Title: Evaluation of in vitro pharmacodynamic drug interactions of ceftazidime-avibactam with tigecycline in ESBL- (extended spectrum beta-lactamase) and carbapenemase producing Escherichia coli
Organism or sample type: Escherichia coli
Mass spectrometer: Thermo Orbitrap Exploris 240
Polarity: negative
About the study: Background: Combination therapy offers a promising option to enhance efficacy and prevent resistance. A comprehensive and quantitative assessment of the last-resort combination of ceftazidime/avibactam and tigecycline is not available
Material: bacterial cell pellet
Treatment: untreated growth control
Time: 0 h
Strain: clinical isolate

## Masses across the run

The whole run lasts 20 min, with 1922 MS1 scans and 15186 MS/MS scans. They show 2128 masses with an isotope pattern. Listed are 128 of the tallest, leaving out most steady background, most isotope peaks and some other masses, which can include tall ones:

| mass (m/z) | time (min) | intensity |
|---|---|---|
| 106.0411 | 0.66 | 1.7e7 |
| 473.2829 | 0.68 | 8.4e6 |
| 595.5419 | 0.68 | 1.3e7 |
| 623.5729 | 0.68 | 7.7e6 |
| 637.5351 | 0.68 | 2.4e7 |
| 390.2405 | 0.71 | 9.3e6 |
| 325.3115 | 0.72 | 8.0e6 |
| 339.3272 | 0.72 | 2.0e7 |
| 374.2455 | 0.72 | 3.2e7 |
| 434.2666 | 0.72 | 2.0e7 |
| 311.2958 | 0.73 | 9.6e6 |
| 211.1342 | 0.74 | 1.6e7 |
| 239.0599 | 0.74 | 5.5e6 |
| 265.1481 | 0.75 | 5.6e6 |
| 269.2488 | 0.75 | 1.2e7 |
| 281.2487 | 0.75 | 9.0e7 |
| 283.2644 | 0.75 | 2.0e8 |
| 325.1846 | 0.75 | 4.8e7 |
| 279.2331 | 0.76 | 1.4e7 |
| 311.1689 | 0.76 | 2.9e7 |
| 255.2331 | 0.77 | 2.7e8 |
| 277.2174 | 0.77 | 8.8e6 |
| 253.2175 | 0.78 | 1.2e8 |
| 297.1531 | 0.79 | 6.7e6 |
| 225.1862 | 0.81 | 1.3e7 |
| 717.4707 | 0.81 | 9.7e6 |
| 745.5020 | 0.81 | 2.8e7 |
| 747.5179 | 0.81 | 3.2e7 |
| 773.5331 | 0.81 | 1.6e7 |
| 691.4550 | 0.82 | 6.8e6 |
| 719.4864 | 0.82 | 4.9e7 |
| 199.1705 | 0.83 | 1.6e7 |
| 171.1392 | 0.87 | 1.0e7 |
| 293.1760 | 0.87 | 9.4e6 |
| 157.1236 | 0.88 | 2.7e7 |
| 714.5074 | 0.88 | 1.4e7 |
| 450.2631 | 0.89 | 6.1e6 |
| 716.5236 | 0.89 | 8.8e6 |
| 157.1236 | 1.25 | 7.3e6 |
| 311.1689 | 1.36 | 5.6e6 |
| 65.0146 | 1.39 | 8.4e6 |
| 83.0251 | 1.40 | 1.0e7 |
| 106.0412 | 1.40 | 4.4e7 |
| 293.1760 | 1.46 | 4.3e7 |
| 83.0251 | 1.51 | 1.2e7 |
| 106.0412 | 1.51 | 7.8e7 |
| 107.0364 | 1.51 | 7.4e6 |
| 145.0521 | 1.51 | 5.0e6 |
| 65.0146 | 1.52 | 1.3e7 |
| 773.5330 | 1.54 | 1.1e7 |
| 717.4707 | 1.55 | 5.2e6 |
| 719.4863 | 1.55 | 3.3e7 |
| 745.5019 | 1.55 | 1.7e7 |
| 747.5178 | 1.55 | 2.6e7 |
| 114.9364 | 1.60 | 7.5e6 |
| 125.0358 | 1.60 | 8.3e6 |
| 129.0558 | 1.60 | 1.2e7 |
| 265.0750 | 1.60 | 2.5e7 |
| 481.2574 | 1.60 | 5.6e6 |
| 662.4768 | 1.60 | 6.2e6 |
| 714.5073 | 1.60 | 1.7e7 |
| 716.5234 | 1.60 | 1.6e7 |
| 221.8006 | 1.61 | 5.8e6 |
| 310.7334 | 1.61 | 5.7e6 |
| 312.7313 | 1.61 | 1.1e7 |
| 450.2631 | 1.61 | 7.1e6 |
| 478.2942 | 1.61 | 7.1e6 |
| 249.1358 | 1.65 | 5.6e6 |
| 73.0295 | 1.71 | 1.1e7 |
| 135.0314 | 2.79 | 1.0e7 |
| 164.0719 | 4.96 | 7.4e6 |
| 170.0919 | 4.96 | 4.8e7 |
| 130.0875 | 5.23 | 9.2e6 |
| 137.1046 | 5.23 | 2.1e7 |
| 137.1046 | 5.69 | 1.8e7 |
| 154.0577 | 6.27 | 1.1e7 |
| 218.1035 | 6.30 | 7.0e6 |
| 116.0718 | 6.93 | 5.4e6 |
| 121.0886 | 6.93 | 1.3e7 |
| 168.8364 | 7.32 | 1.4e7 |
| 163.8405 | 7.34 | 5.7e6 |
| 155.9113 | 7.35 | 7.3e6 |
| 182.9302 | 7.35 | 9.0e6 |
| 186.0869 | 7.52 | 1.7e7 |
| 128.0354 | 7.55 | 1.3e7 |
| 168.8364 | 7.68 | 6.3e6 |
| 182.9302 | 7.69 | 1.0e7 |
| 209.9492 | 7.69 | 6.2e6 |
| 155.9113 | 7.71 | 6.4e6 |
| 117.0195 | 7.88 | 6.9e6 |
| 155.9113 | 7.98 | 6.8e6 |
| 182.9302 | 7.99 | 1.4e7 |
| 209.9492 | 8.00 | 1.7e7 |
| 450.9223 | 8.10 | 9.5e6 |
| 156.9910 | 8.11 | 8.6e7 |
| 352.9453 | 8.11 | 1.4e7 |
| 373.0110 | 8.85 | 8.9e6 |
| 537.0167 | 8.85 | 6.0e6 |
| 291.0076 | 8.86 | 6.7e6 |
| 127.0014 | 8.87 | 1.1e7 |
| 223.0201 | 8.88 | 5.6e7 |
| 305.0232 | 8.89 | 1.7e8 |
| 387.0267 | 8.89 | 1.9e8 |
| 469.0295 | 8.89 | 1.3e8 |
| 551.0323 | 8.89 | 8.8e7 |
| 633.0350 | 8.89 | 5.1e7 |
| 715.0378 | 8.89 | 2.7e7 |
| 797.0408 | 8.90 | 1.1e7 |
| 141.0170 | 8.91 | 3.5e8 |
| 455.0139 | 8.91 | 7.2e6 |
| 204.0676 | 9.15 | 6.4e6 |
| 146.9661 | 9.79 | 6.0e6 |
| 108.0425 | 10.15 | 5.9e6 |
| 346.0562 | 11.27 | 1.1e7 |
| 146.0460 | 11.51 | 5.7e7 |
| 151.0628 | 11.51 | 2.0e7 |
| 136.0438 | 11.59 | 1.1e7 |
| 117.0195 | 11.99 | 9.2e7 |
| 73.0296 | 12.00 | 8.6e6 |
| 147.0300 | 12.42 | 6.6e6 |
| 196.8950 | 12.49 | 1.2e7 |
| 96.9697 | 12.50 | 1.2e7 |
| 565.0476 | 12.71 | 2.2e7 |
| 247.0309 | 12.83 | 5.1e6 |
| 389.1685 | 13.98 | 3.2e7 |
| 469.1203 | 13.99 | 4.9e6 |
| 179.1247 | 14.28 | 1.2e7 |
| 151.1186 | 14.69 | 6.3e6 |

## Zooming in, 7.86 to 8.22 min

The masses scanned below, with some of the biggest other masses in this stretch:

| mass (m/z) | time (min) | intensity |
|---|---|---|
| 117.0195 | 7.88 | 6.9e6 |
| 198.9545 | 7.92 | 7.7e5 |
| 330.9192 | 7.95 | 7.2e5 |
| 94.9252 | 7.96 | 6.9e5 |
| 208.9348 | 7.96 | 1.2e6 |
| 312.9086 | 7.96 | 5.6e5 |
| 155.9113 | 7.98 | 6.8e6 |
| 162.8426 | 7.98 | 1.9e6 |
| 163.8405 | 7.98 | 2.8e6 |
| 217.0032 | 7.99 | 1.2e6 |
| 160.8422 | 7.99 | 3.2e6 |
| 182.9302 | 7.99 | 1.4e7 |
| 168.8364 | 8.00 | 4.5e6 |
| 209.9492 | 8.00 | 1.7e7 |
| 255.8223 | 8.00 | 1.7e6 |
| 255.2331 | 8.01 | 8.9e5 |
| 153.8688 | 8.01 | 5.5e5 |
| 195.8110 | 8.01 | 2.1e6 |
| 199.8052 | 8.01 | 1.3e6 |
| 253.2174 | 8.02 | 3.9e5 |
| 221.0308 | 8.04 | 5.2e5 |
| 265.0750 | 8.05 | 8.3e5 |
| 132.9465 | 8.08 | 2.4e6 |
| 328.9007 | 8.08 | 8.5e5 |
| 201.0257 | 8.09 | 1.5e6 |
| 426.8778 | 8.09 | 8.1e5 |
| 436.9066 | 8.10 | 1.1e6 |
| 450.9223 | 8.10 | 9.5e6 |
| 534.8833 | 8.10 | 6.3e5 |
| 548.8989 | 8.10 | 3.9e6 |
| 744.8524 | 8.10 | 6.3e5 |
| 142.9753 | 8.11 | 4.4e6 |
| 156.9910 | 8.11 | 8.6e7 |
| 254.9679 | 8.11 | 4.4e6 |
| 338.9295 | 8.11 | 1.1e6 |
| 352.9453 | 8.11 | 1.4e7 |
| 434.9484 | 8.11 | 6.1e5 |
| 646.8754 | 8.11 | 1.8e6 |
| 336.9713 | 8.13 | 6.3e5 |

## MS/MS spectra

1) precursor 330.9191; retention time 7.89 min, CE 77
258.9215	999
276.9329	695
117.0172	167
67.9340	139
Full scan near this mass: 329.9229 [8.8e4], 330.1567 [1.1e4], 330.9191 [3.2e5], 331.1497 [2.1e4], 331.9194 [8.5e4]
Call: Likely inorganic or metal-containing ion.

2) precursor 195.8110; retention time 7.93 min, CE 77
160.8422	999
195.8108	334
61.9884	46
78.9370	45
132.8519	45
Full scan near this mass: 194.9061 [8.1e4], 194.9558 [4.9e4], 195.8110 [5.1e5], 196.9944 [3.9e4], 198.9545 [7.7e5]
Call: Likely inorganic or metal-containing ion.

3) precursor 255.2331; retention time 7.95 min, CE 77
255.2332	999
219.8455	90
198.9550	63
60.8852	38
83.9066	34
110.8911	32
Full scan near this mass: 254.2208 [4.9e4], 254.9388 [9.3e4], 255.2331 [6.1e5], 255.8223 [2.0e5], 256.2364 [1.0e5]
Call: Tentative composition C16H31O2-.

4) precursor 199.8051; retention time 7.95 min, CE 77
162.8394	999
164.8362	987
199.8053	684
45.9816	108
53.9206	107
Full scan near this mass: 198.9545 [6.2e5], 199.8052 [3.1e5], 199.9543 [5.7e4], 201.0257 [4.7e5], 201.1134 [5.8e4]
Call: Likely inorganic or metal-containing ion. A better scan would help confirm this.

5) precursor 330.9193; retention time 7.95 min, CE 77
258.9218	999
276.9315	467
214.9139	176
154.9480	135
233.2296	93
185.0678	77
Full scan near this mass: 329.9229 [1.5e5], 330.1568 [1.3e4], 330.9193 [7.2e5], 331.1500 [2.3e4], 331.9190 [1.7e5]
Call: Likely inorganic or metal-containing ion.

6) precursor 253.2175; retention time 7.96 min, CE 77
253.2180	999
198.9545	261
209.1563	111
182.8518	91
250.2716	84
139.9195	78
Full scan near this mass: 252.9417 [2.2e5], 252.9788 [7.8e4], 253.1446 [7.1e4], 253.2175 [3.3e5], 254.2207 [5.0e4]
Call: Ion C16H29O2-, likely [M-H]- of C16H30O2; structure open. The spectrum may be mixed.

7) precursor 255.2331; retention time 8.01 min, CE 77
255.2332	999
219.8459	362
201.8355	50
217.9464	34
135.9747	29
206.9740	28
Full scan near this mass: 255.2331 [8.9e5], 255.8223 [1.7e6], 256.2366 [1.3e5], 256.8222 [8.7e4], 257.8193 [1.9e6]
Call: Tentative composition C16H31O2-.

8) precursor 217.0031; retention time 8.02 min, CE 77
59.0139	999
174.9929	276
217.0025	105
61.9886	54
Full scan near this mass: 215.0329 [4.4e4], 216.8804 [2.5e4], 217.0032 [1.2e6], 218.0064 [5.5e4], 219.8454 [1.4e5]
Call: Mass differences fit C2H2O to 174.9929. Ranked ion formulas (unconfirmed): C4H11O6P2-, score 0.25. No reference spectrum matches.

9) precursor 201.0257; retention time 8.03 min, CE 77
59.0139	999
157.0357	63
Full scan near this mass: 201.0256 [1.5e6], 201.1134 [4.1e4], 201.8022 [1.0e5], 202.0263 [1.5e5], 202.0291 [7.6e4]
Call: Ranked ion formulas (unconfirmed): C5H13O4S2-, score 0.17. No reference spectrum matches.

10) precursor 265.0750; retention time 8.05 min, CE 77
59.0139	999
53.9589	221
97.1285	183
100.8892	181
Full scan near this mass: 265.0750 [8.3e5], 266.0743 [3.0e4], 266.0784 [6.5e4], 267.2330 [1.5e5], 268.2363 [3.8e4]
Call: Tentative composition C10H17O6S-. A better scan would help confirm this.
Peak assignments: 59.0139: C2H3O2-

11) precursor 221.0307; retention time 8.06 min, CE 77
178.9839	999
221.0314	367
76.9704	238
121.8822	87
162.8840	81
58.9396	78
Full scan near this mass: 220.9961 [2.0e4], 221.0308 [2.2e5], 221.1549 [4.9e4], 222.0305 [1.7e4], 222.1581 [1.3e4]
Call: Likely inorganic or metal-containing ion.

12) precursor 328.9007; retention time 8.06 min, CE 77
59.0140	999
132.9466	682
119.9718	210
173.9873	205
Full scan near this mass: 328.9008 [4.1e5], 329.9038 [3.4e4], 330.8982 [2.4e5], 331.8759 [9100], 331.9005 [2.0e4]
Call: Likely inorganic or metal-containing ion.

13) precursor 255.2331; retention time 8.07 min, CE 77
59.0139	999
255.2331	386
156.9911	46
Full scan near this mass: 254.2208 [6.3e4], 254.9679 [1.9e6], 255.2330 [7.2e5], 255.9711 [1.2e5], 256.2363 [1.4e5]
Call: Ion C16H31O2-, likely [M-H]- of C16H32O2; structure open. The spectrum may be mixed.
Peak assignments: 59.0139: C2H3O2- loss of C14H28 | 255.2331: C16H31O2- (precursor)
Possible structures for C16H32O2 [M-H]- (probability): Tetradecyl acetate, CCCCCCCCCCCCCCOC(C)=O (28%) | tetradecan-2-yl acetate, CCCCCCCCCCCCC(C)OC(C)=O (3%) | not listed (69%)

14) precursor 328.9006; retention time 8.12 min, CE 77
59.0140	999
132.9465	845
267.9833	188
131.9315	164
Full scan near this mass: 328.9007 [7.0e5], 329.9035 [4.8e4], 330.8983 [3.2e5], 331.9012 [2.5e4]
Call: Likely inorganic or metal-containing ion.

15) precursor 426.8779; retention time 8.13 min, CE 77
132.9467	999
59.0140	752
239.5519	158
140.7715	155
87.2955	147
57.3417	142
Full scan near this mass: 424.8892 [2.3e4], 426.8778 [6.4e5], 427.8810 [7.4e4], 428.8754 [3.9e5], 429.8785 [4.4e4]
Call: Tentative composition C16H6BrCl2O5-. A better scan would help confirm this.

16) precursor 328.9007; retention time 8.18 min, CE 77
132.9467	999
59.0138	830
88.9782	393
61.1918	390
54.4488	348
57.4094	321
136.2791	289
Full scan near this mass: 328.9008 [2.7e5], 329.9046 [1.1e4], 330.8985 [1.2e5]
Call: Likely salt cluster ion: C4H9O8ClPK2-. A better scan would help confirm this.

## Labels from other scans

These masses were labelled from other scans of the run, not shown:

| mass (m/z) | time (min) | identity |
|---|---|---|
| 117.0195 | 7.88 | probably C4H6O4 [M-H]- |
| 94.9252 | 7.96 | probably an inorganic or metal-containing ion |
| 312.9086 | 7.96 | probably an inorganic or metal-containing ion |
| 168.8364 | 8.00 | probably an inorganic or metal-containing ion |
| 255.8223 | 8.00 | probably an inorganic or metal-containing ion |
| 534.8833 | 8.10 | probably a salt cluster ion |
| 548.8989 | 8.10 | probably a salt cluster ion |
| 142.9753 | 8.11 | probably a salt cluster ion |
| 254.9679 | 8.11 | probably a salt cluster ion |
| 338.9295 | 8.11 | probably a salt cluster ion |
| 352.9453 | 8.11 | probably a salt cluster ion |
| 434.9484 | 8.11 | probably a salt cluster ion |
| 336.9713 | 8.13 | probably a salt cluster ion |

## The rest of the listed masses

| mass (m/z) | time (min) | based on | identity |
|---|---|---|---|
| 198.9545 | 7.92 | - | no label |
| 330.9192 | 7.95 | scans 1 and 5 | probably an inorganic or metal-containing ion |
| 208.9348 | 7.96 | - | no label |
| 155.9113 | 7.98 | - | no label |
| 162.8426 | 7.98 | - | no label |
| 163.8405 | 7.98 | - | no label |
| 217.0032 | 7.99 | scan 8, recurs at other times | no label (perhaps background, or a peak's tail) |
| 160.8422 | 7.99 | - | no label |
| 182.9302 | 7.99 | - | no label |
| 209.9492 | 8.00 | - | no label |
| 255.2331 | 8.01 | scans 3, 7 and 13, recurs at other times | probably C16H32O2 [M-H]- (the spectrum may be mixed) (perhaps background, or a peak's tail) |
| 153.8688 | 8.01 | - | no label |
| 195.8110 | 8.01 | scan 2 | probably an inorganic or metal-containing ion |
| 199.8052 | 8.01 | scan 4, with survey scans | probably an isotope peak of 197.8081 |
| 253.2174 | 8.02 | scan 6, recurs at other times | probably C16H30O2 [M-H]- (the spectrum may be mixed) (perhaps background, or a peak's tail) |
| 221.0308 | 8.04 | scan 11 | probably an inorganic or metal-containing ion |
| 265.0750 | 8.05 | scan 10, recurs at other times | tentatively C10H17O6S- (perhaps background, or a peak's tail) |
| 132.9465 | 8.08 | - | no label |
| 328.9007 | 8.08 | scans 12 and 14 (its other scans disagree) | probably an inorganic or metal-containing ion |
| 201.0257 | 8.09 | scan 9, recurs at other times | no label (perhaps background, or a peak's tail) |
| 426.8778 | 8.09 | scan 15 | tentatively C16H6BrCl2O5-, which with 436.9066 and 450.9223 fits [M+Cl]- of C16H6BrClO5 |
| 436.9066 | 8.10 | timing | probably [M+HCOO]- of the molecule that gives 426.8778 (tentatively C16H6BrClO5) |
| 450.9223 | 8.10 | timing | probably [M+CH3COO]- of the molecule that gives 426.8778 (tentatively C16H6BrClO5) |
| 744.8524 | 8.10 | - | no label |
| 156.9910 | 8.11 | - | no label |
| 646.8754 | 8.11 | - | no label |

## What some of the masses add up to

- At 8.09 min, 3 masses probably come from one molecule, C16H6BrClO5: 426.8778 [M+Cl]-, 436.9066 [M+HCOO]- and 450.9223 [M+CH3COO]-.